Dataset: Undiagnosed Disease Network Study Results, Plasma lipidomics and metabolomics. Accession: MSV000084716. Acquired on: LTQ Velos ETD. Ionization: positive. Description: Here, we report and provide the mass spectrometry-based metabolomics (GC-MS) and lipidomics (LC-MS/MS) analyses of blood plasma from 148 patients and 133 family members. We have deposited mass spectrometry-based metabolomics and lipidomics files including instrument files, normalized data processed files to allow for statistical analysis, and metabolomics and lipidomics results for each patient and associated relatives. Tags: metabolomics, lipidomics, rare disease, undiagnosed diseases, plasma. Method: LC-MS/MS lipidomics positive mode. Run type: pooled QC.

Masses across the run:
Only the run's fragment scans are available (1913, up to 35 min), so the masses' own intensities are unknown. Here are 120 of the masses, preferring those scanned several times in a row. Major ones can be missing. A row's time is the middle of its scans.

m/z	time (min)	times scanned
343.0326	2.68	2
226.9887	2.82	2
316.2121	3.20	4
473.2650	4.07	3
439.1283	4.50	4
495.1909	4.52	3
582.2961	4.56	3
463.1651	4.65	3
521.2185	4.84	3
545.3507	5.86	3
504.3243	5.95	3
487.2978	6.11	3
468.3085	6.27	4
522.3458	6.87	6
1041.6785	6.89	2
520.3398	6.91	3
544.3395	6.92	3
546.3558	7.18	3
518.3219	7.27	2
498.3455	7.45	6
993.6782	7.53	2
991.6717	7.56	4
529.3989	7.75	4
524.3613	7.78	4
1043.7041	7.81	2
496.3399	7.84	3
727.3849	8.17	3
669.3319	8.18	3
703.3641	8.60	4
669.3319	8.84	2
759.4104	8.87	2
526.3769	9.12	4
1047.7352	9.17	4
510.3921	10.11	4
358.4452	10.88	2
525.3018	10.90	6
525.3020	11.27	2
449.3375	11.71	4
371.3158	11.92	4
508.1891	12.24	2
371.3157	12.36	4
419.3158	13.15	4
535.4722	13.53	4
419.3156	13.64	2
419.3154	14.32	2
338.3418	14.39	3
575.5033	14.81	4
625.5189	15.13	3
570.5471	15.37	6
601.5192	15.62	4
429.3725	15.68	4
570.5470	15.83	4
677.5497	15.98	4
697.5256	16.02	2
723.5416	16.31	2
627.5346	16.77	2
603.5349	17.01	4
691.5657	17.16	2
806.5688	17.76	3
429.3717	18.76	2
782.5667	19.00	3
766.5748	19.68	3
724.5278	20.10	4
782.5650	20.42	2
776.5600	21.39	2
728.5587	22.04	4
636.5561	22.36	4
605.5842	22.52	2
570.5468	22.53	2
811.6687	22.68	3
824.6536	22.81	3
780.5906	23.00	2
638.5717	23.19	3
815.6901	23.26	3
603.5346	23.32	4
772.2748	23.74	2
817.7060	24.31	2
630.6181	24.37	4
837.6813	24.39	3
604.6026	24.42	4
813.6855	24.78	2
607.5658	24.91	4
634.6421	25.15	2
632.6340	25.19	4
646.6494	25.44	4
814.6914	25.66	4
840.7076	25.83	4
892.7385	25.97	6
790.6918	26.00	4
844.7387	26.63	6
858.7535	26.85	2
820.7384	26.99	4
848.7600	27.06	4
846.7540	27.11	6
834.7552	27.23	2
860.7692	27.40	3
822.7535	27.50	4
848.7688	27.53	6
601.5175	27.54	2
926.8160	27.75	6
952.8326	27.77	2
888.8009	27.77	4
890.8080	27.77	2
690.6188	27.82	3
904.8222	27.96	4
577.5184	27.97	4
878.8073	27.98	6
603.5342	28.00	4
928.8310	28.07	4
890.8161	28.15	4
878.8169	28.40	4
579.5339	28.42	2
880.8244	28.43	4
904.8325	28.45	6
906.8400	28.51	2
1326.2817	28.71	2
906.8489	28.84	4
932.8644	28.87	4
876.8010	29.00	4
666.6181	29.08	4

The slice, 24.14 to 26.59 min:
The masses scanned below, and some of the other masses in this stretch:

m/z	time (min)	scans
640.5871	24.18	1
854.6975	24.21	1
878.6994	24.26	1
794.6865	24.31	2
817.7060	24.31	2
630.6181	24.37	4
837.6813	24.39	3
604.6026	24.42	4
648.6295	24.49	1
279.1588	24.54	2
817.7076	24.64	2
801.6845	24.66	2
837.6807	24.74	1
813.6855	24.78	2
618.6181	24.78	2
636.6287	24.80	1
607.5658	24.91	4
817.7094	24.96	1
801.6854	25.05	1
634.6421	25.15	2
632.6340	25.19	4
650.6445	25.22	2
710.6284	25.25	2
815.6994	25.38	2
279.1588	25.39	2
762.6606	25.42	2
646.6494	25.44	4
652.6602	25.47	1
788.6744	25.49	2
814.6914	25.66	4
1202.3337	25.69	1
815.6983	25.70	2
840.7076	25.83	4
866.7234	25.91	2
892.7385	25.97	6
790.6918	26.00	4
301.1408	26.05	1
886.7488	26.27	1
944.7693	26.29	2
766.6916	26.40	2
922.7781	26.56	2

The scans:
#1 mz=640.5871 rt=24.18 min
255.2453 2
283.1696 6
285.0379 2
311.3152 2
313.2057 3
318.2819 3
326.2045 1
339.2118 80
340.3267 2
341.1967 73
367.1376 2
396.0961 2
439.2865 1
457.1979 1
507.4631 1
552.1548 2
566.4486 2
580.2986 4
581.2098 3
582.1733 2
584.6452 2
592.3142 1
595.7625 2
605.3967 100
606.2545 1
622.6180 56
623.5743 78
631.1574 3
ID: Tentative composition C39H78NO5+.

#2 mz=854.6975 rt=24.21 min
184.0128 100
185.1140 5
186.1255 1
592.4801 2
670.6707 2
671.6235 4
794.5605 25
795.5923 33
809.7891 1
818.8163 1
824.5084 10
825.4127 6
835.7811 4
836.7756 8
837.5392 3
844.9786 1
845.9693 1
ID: Tentative composition C50H97NO7P+. This scan alone may not settle the call.

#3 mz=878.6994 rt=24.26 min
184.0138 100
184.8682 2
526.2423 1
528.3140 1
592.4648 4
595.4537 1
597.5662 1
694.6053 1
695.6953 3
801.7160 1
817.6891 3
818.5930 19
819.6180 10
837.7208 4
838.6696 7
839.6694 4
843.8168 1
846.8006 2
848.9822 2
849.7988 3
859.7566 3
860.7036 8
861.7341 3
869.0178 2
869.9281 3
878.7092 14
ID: Tentative composition C52H97NO7P+. This scan alone may not settle the call.
Annotated peaks:
  878.7092 C52H97NO7P+ precursor
  838.6696 C49H93NO7P+ loss of C3H4

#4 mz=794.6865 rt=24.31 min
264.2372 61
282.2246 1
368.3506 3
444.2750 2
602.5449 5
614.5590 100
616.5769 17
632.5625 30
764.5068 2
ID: Ion formula C48H92NO7+; adduct and structure open. This scan alone may not settle the call.

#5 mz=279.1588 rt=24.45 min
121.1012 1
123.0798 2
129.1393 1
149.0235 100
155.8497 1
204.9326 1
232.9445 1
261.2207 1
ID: [M+H]+ of C16H22O4; a weak lead is Dibutyl phthalate, CCCCOC(=O)c1ccccc1C(=O)OCCCC or something close to it. Class: Benzene and substituted derivatives.
Annotated peaks:
  149.0235 C8H5O3+

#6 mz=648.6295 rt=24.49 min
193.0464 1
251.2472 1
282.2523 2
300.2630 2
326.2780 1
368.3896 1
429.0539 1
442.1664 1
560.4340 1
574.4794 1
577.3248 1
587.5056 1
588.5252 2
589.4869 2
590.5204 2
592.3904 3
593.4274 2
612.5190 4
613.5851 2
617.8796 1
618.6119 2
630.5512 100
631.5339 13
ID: Ion formula C42H82NO3+; adduct and structure open. This scan alone may not settle the call. Much of the strong signal is not assigned to this ion.

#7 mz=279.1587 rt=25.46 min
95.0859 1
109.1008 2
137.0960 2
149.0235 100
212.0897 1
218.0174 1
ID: [M+H]+ of C16H22O4; a weak lead is Dibutyl phthalate, CCCCOC(=O)c1ccccc1C(=O)OCCCC or something close to it. Class: Benzene and substituted derivatives.
Annotated peaks:
  149.0235 C8H5O3+

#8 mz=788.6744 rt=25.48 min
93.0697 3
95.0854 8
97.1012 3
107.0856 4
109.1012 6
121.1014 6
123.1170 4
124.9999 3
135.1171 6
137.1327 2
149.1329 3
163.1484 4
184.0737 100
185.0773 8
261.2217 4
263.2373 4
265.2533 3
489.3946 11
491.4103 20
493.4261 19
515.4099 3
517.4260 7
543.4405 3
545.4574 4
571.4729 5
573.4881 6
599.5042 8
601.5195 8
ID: Small ions: 135.1171 C10H15+, 121.1014 C9H13+, 109.1012 C8H13+, 95.0854 C7H11+.

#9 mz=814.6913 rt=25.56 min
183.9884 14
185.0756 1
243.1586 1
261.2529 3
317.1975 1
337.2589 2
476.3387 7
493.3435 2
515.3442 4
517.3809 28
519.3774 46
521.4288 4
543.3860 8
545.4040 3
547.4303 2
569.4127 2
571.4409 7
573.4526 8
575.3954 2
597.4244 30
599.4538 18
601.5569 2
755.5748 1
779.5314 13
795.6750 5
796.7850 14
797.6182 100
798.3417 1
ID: Ion formula C51H92NO6+; adduct and structure open. This scan alone may not settle the call. Much of the strong signal is not assigned to this ion.

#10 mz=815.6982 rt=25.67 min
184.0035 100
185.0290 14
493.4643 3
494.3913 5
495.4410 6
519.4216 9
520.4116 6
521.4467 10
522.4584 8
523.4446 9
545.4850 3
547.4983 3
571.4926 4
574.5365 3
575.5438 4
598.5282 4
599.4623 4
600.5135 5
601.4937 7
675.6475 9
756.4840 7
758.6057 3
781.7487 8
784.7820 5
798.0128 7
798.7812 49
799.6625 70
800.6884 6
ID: Tentative composition C47H96N2O6P+. This scan alone may not settle the call.

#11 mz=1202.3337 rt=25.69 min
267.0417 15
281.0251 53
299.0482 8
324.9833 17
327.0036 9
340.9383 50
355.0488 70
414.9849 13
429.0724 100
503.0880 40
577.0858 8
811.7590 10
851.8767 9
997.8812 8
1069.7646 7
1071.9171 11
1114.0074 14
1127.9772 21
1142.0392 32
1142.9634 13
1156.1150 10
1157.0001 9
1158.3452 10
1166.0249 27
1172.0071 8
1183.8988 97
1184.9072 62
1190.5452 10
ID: Likely siloxane background ion. This scan alone may not settle the call.

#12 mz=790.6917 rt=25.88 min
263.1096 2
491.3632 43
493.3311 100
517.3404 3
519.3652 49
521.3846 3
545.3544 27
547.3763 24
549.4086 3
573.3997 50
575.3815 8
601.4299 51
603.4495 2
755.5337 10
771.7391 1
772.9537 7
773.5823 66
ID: Tentative composition C49H92NO6+. Much of the strong signal is not assigned to this ion.

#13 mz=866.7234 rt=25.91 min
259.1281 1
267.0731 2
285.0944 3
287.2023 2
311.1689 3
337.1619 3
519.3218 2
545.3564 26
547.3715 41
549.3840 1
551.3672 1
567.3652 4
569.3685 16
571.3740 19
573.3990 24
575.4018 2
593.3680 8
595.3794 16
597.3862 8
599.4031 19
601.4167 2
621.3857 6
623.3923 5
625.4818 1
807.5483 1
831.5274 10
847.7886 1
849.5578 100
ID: Tentative composition C55H96NO6+. Much of the strong signal is not assigned to this ion.

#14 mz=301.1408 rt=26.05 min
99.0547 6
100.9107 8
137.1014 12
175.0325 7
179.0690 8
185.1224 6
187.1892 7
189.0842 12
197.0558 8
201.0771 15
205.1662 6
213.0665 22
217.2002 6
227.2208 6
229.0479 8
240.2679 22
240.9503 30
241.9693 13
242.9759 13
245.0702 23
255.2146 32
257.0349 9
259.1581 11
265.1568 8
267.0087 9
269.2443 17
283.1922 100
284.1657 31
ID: Tentative composition C16H22NaO4+. This scan alone may not settle the call. Much of the strong signal is not assigned to this ion.

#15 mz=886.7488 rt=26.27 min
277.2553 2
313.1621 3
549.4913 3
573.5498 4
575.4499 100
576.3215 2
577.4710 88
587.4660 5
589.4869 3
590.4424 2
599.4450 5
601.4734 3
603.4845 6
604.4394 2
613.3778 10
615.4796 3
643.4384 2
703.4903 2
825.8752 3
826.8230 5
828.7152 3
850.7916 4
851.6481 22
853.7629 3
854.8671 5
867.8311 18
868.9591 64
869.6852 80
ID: Tentative composition C55H100NO7+. This scan alone may not settle the call.

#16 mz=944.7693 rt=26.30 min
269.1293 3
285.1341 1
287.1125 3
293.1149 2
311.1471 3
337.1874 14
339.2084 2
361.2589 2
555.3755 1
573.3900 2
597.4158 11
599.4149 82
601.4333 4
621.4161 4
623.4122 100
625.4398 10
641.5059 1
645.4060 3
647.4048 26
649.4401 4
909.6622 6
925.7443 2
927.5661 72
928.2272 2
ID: Tentative composition C61H102NO6+.

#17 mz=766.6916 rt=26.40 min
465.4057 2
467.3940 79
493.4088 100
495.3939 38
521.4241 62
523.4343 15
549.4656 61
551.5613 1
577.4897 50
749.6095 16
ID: Tentative composition C47H92NO6+.

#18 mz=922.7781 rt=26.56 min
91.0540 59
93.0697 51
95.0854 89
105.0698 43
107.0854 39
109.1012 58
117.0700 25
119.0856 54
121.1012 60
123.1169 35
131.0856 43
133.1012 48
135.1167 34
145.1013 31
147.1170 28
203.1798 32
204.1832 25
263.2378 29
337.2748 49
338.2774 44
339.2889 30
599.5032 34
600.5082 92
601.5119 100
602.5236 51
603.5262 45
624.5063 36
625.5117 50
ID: Tentative composition C59H102NO6+. What was isolated is the M+2 isotope of that ion.

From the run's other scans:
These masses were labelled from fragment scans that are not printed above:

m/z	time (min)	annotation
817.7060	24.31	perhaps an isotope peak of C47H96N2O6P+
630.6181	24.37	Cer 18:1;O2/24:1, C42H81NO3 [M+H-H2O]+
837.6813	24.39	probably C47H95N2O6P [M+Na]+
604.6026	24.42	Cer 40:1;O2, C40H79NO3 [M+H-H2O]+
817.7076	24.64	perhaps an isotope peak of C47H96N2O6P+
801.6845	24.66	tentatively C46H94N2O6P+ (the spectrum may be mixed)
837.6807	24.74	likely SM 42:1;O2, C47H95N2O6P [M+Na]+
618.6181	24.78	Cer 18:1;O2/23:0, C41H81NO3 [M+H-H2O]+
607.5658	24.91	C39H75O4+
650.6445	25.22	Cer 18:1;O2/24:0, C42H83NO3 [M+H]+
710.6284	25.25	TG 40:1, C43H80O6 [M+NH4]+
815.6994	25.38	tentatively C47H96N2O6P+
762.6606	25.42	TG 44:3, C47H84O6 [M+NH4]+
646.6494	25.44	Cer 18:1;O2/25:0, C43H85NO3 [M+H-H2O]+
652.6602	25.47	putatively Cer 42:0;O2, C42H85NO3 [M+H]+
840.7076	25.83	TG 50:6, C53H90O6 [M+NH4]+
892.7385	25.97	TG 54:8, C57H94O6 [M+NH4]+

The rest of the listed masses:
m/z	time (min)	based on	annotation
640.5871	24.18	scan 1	tentatively C39H78NO5+
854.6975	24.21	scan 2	tentatively C50H97NO7P+
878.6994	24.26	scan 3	tentatively C52H97NO7P+
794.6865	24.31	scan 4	probably C48H92NO7+
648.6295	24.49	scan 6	probably C42H82NO3+ (the spectrum may be mixed)
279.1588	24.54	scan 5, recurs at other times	tentatively Dibutyl phthalate or an isomer, C16H22O4 [M+H]+, usually a lab contaminant (perhaps background, or a peak's tail)
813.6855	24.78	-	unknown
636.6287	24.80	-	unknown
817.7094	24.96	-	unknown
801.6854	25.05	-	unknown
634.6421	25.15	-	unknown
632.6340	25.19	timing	probably [M+H-H2O]+ of the molecule that gives 650.6445 (Cer 18:1;O2/24:0)
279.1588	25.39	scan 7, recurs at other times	tentatively Dibutyl phthalate or an isomer, C16H22O4 [M+H]+, usually a lab contaminant (perhaps background, or a peak's tail)
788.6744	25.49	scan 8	unknown
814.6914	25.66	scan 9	probably C51H92NO6+ (the spectrum may be mixed)
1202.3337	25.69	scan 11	probably a siloxane background ion
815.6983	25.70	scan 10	tentatively C47H96N2O6P+
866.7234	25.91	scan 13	tentatively C55H96NO6+ (the spectrum may be mixed)
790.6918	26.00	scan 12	tentatively C49H92NO6+ (the spectrum may be mixed)
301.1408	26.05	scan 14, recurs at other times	tentatively C16H22NaO4+ (the spectrum may be mixed) (perhaps background, or a peak's tail)
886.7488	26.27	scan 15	tentatively C55H100NO7+
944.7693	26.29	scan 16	tentatively C61H102NO6+
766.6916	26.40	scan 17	tentatively C47H92NO6+
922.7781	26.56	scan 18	perhaps an isotope peak of C59H102NO6+

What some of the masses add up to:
- At 25.22 min, 2 masses probably come from one molecule, Cer 18:1;O2/24:0 (C42H83NO3): 650.6445 [M+H]+ and 632.6340 [M+H-H2O]+.